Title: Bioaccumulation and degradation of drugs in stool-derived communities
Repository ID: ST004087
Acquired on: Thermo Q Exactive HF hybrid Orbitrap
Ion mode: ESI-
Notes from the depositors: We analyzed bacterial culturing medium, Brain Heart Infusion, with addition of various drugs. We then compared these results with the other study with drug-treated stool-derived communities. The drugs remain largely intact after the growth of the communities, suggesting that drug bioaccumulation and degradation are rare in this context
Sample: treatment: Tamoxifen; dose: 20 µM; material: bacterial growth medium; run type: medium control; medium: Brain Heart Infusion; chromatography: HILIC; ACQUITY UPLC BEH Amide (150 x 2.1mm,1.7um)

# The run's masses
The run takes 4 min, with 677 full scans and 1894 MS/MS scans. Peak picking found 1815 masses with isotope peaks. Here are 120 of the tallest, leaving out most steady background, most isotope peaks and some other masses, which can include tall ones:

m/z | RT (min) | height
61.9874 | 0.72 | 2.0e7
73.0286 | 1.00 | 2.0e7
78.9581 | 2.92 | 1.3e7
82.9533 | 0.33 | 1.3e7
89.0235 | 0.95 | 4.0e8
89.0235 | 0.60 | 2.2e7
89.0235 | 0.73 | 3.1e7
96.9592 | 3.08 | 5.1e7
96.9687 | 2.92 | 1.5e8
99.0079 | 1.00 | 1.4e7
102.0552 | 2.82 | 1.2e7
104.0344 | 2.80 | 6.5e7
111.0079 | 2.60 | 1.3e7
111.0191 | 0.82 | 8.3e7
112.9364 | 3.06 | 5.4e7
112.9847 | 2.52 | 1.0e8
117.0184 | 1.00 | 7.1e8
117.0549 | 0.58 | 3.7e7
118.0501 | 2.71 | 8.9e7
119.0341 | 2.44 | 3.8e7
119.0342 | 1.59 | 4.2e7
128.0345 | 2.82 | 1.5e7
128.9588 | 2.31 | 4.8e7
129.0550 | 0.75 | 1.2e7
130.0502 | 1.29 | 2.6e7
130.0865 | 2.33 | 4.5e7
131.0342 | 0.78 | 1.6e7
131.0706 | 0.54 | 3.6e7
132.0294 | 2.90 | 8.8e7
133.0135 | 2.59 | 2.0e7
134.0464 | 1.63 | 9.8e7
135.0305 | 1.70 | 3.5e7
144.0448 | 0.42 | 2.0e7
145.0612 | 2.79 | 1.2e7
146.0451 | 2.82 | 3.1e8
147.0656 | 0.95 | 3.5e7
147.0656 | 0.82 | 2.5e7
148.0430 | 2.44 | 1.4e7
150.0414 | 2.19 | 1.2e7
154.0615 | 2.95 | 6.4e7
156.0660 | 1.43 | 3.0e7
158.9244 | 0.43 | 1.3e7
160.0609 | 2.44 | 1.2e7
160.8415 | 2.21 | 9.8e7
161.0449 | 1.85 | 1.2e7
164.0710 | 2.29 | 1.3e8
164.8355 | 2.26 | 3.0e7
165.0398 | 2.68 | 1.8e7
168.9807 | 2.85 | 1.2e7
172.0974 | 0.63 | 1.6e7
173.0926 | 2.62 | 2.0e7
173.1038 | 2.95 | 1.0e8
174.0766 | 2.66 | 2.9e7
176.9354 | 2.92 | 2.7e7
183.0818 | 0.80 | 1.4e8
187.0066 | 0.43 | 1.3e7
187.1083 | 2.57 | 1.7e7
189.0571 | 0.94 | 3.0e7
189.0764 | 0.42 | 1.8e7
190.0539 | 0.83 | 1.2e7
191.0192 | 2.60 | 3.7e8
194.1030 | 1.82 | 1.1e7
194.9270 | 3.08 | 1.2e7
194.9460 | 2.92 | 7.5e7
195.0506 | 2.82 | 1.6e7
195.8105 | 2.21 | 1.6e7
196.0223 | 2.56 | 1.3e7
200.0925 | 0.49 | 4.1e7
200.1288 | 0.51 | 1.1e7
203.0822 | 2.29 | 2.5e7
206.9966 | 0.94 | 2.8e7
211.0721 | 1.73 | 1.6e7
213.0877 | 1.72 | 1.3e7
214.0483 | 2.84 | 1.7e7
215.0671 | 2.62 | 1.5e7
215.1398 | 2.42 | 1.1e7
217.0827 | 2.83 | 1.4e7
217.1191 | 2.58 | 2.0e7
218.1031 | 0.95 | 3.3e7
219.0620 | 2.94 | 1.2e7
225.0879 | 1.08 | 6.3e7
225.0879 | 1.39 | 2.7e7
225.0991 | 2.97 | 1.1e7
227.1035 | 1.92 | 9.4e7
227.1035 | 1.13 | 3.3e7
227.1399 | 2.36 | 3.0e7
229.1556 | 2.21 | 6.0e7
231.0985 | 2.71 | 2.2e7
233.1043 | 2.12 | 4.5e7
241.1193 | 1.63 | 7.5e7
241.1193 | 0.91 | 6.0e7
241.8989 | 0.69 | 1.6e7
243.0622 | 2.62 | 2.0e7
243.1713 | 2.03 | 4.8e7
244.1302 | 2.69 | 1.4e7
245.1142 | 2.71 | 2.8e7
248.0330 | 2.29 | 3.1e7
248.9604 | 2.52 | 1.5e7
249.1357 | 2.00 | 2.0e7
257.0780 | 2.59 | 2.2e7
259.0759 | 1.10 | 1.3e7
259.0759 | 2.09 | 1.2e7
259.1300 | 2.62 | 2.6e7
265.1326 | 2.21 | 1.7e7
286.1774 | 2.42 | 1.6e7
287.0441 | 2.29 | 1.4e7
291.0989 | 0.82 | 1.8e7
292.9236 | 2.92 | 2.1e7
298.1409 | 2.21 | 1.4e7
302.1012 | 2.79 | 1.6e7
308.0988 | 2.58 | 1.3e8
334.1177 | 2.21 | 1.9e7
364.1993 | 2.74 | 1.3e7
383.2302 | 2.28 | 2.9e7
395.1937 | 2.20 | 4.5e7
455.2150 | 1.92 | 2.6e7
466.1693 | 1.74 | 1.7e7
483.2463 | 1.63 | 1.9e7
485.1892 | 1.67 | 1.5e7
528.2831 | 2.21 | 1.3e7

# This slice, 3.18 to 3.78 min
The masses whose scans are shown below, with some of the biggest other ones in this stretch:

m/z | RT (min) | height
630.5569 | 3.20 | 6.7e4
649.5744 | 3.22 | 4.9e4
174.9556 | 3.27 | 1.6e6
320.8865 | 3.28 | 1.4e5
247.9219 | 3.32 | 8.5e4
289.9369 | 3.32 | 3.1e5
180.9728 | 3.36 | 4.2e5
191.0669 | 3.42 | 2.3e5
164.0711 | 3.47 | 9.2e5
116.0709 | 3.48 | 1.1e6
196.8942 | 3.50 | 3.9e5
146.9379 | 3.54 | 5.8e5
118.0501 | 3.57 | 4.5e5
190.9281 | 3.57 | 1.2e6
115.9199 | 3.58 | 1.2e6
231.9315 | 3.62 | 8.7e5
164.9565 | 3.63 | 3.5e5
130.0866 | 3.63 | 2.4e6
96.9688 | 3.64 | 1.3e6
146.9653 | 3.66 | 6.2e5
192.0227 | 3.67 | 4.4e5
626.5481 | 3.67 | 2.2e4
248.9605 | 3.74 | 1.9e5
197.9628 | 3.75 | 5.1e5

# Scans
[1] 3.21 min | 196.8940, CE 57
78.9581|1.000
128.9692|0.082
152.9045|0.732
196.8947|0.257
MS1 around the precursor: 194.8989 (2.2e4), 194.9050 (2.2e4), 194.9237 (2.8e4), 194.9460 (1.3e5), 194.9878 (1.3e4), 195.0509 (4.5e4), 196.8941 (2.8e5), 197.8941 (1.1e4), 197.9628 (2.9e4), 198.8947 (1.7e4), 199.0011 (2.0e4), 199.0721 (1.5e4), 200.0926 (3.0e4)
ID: Reads as inorganic or metal-containing ion. A better scan would help confirm this. Estimated probability 0.78.

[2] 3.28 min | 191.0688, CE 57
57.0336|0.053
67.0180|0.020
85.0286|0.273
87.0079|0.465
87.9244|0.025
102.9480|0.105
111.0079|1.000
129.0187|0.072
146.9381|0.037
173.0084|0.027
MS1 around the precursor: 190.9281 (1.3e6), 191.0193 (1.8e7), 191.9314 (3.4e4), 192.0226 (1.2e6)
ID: Ion formula probably C6H11N2O5-. Estimated probability 0.80. The spectrum may be mixed.
Annotated peaks: m/z 129.0187 C5H5O4- loss of CH6N2O; m/z 111.0079 C5H3O3-; m/z 87.0079 C3H3O3-; m/z 85.0286 C4H5O2-; m/z 57.0336 C3H5O-

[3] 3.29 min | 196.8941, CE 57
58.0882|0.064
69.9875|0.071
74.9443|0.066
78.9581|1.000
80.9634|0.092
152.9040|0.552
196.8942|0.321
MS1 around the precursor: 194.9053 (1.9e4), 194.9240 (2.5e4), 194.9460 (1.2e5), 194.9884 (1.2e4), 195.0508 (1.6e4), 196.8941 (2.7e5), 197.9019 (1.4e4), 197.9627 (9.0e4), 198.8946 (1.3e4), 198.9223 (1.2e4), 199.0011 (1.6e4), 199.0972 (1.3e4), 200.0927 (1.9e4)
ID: Reads as inorganic or metal-containing ion. Estimated probability 0.65.

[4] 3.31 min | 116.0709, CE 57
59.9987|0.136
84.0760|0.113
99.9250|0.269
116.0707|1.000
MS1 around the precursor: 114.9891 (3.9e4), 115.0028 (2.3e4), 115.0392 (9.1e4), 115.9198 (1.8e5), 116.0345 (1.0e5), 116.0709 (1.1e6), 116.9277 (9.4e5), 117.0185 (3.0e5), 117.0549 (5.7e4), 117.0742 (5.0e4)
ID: Ion formula probably C5H10NO2-.

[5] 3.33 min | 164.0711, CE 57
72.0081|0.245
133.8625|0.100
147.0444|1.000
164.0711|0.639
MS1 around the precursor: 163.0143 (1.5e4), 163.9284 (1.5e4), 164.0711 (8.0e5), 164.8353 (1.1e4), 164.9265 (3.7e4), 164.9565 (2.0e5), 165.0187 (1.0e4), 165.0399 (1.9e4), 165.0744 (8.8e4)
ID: C9H10NO2-; most likely C9H11NO2 as [M-H]-. No structure assigned. Estimated probability 0.87.
Annotated peaks: m/z 164.0711 precursor; m/z 147.0444 C9H7O2- loss of NH3; m/z 72.0081 C2H2NO2- loss of C7H8
Candidates for C9H11NO2 [M-H]-, with the chance of each: Phenylalanine, NC(Cc1ccccc1)C(=O)O (0.36); other (0.64)

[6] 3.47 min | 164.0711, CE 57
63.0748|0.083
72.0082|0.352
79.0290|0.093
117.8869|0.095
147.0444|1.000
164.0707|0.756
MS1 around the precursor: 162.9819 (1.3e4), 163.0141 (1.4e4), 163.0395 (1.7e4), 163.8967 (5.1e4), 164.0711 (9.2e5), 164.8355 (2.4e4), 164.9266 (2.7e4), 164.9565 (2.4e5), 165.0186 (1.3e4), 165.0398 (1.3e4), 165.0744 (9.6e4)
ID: [M-H]- of C9H11NO2; a weak lead is Phenylalanine, NC(Cc1ccccc1)C(=O)O or something close to it. Estimated probability 0.65. Likely class: Carboxylic acids and derivatives.
Annotated peaks: m/z 164.0707 precursor; m/z 147.0444 C9H7O2- loss of NH3; m/z 72.0082 C2H2NO2- loss of C7H8
Candidates for C9H11NO2 [M-H]-, with the chance of each: Phenylalanine, NC(Cc1ccccc1)C(=O)O (0.43); other (0.57)

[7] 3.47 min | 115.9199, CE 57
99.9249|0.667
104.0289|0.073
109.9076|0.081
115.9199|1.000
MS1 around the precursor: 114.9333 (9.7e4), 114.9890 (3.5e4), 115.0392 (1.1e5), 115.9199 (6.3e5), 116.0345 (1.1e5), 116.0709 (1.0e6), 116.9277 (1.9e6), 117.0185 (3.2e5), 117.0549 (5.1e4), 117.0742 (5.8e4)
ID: Reads as inorganic or metal-containing ion. A better scan would help confirm this. Estimated probability 0.78. The spectrum may be mixed.

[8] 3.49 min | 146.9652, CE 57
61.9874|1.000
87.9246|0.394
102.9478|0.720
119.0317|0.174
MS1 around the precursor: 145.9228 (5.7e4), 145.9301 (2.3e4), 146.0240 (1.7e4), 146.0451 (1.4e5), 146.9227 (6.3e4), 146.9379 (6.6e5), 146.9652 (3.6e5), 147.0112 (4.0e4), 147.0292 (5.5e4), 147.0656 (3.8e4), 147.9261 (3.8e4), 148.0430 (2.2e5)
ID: Reads as inorganic or metal-containing ion. A better scan would help confirm this. Estimated probability 0.78. The spectrum may be mixed.

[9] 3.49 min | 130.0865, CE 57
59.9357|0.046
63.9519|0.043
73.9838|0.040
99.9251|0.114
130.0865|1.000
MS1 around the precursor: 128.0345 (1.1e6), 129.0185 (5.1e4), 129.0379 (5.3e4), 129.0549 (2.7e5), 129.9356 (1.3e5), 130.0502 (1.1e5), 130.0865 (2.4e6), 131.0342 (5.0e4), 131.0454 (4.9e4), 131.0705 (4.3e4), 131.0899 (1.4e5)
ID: Ion formula probably C6H12NO2-.

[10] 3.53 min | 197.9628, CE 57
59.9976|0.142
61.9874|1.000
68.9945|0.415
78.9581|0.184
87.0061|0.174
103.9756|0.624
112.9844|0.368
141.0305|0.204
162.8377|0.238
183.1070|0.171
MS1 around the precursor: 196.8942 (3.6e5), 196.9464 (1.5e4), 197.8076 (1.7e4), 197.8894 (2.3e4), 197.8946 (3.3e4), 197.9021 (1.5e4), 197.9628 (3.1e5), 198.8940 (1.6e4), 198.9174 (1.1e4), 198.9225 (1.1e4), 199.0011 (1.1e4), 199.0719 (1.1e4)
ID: Likely salt cluster ion: C2NO5F3Na-. Estimated probability 0.97.

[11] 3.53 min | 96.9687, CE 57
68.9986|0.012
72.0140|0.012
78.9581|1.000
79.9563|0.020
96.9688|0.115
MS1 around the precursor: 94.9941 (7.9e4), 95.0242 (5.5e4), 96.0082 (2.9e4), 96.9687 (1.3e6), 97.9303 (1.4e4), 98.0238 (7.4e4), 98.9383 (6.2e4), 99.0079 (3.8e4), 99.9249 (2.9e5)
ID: Ion formula probably CH2ClO3-. A better scan would help confirm this. Estimated probability 0.79.
Annotated peaks: m/z 96.9688 precursor; m/z 78.9581 CClO2- loss of H2O

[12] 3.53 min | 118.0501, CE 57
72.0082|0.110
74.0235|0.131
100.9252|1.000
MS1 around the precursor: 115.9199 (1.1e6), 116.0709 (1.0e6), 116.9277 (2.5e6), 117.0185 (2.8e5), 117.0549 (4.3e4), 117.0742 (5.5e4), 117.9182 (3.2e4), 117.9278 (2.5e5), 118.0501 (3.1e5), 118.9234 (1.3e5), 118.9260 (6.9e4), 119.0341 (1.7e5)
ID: The ion is C4H8NO3-. The spectrum may be mixed.

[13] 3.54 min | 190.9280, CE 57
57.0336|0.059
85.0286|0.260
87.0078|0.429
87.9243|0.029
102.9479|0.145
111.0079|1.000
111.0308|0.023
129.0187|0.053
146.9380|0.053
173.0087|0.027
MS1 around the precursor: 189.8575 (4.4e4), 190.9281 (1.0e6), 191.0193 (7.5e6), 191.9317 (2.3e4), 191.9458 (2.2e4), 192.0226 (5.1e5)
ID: Reads as inorganic or metal-containing ion. A better scan would help confirm this. Estimated probability 0.78. The spectrum may be mixed.

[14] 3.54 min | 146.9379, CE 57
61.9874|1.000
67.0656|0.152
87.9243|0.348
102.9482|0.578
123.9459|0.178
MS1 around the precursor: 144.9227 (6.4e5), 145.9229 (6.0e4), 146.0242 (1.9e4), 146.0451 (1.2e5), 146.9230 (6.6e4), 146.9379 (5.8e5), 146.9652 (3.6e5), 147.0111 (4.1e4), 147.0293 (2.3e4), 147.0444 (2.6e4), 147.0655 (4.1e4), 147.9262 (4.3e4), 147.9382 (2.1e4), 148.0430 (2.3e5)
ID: Reads as inorganic or metal-containing ion. Estimated probability 0.80. The spectrum may be mixed.

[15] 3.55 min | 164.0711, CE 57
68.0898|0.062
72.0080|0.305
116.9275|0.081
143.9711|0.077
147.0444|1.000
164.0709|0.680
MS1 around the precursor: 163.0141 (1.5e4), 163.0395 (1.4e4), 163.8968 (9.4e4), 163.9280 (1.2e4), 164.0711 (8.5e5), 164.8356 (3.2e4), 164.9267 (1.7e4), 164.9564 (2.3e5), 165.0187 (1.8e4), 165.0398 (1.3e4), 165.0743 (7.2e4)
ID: [M-H]- of C9H11NO2, probably Phenylalanine, NC(Cc1ccccc1)C(=O)O. Estimated probability 0.75. Likely class: Carboxylic acids and derivatives.
Annotated peaks: m/z 164.0709 precursor; m/z 147.0444 C9H7O2- loss of NH3; m/z 72.0080 C2H2NO2- loss of C7H8
Candidates for C9H11NO2 [M-H]-, with the chance of each: Phenylalanine, NC(Cc1ccccc1)C(=O)O (0.75); other (0.25)

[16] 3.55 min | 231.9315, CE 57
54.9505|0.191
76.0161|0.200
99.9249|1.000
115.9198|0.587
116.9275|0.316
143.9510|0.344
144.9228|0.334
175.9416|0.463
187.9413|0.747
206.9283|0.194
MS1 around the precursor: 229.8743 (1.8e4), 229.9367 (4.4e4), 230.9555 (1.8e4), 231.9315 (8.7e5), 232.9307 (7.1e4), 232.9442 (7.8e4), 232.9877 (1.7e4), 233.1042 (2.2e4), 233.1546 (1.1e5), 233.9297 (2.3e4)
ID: Reads as inorganic or metal-containing ion. Estimated probability 0.80.

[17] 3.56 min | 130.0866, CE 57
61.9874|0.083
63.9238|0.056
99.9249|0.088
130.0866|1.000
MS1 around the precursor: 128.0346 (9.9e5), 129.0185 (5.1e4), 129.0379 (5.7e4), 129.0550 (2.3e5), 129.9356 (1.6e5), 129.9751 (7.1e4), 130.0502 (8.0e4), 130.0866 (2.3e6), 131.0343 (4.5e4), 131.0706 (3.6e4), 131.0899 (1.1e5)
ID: Ion formula probably C6H12NO2-.

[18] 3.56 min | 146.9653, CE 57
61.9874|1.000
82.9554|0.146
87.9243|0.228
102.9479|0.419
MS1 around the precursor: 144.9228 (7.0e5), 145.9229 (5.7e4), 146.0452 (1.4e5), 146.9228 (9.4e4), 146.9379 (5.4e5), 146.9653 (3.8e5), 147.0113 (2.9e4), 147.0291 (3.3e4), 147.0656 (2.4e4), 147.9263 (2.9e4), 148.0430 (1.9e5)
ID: Reads as inorganic or metal-containing ion. A better scan would help confirm this. Estimated probability 0.78. The spectrum may be mixed.

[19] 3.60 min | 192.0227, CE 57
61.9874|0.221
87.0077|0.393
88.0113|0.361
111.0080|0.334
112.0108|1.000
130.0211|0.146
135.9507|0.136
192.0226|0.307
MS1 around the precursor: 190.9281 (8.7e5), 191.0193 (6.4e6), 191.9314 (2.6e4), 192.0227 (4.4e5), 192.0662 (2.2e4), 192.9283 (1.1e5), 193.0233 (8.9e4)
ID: The ion is C6H7O7-. The selected precursor is its M+1 isotope peak.

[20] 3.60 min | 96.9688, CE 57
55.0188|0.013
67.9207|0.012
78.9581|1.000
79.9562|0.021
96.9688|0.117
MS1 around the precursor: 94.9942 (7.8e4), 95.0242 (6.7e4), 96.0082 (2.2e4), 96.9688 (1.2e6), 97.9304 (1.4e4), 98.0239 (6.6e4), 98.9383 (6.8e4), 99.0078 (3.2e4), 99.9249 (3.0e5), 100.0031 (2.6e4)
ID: Ion formula probably CH2ClO3-. A better scan would help confirm this. Estimated probability 0.79.
Annotated peaks: m/z 96.9688 precursor; m/z 78.9581 CClO2- loss of H2O

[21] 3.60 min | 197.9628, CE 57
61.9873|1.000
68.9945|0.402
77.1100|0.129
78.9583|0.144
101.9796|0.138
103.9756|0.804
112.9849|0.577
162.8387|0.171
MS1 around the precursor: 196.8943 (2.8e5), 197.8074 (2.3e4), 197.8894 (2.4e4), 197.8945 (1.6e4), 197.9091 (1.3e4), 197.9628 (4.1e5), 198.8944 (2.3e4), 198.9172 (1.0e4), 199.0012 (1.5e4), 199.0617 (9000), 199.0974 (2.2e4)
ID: Likely salt cluster ion: C2NO5F3Na-. Estimated probability 0.97.

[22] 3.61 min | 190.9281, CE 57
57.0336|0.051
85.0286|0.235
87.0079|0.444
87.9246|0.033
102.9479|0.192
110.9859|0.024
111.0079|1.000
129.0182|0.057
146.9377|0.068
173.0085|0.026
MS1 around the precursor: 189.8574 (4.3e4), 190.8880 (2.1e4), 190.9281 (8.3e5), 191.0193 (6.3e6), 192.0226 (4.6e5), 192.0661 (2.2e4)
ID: Reads as inorganic or metal-containing ion. A better scan would help confirm this. Estimated probability 0.78. The spectrum may be mixed.

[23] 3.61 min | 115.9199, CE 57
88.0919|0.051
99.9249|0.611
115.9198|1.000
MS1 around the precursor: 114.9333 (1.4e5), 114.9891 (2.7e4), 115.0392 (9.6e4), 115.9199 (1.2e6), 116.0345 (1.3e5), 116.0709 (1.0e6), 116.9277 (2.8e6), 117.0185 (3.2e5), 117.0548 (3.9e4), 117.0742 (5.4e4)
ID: Reads as inorganic or metal-containing ion. A better scan would help confirm this. Estimated probability 0.78. The spectrum may be mixed.

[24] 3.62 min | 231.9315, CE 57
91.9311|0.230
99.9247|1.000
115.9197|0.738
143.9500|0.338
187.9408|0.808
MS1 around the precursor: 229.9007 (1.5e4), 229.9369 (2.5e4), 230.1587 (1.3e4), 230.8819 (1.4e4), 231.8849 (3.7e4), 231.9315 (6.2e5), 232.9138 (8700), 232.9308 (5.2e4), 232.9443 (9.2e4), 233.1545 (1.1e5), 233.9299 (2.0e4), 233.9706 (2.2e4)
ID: Reads as inorganic or metal-containing ion. Estimated probability 0.65.

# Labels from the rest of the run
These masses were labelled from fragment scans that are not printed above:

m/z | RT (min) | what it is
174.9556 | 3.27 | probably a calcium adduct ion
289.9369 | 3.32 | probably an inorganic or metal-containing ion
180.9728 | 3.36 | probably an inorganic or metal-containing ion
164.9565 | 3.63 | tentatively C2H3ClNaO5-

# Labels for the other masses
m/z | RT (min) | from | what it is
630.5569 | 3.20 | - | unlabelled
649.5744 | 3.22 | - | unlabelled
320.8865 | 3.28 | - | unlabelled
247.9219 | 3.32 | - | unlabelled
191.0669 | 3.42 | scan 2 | tentatively C6H11N2O5- (the spectrum may be mixed)
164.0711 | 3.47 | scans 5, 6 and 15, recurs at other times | likely Phenylalanine, C9H11NO2 [M-H]- (perhaps background, or a peak's tail)
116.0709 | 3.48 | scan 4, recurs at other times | tentatively C5H10NO2- (perhaps background, or a peak's tail)
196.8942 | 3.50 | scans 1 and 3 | probably an inorganic or metal-containing ion
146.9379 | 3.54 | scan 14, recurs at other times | probably an inorganic or metal-containing ion (perhaps background, or a peak's tail)
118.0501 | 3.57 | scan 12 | probably C4H8NO3- (the spectrum may be mixed)
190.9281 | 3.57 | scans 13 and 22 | probably an inorganic or metal-containing ion
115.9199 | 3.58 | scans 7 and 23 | probably an inorganic or metal-containing ion
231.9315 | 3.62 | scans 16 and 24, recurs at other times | probably an inorganic or metal-containing ion (perhaps background, or a peak's tail)
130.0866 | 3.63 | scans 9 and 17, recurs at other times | tentatively C6H12NO2- (perhaps background, or a peak's tail)
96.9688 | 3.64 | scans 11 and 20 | tentatively CH2ClO3-
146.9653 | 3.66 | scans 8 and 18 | probably an inorganic or metal-containing ion
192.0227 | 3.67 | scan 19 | perhaps an isotope peak of C6H7O7-
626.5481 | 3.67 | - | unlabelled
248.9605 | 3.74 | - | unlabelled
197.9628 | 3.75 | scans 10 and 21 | probably a salt cluster ion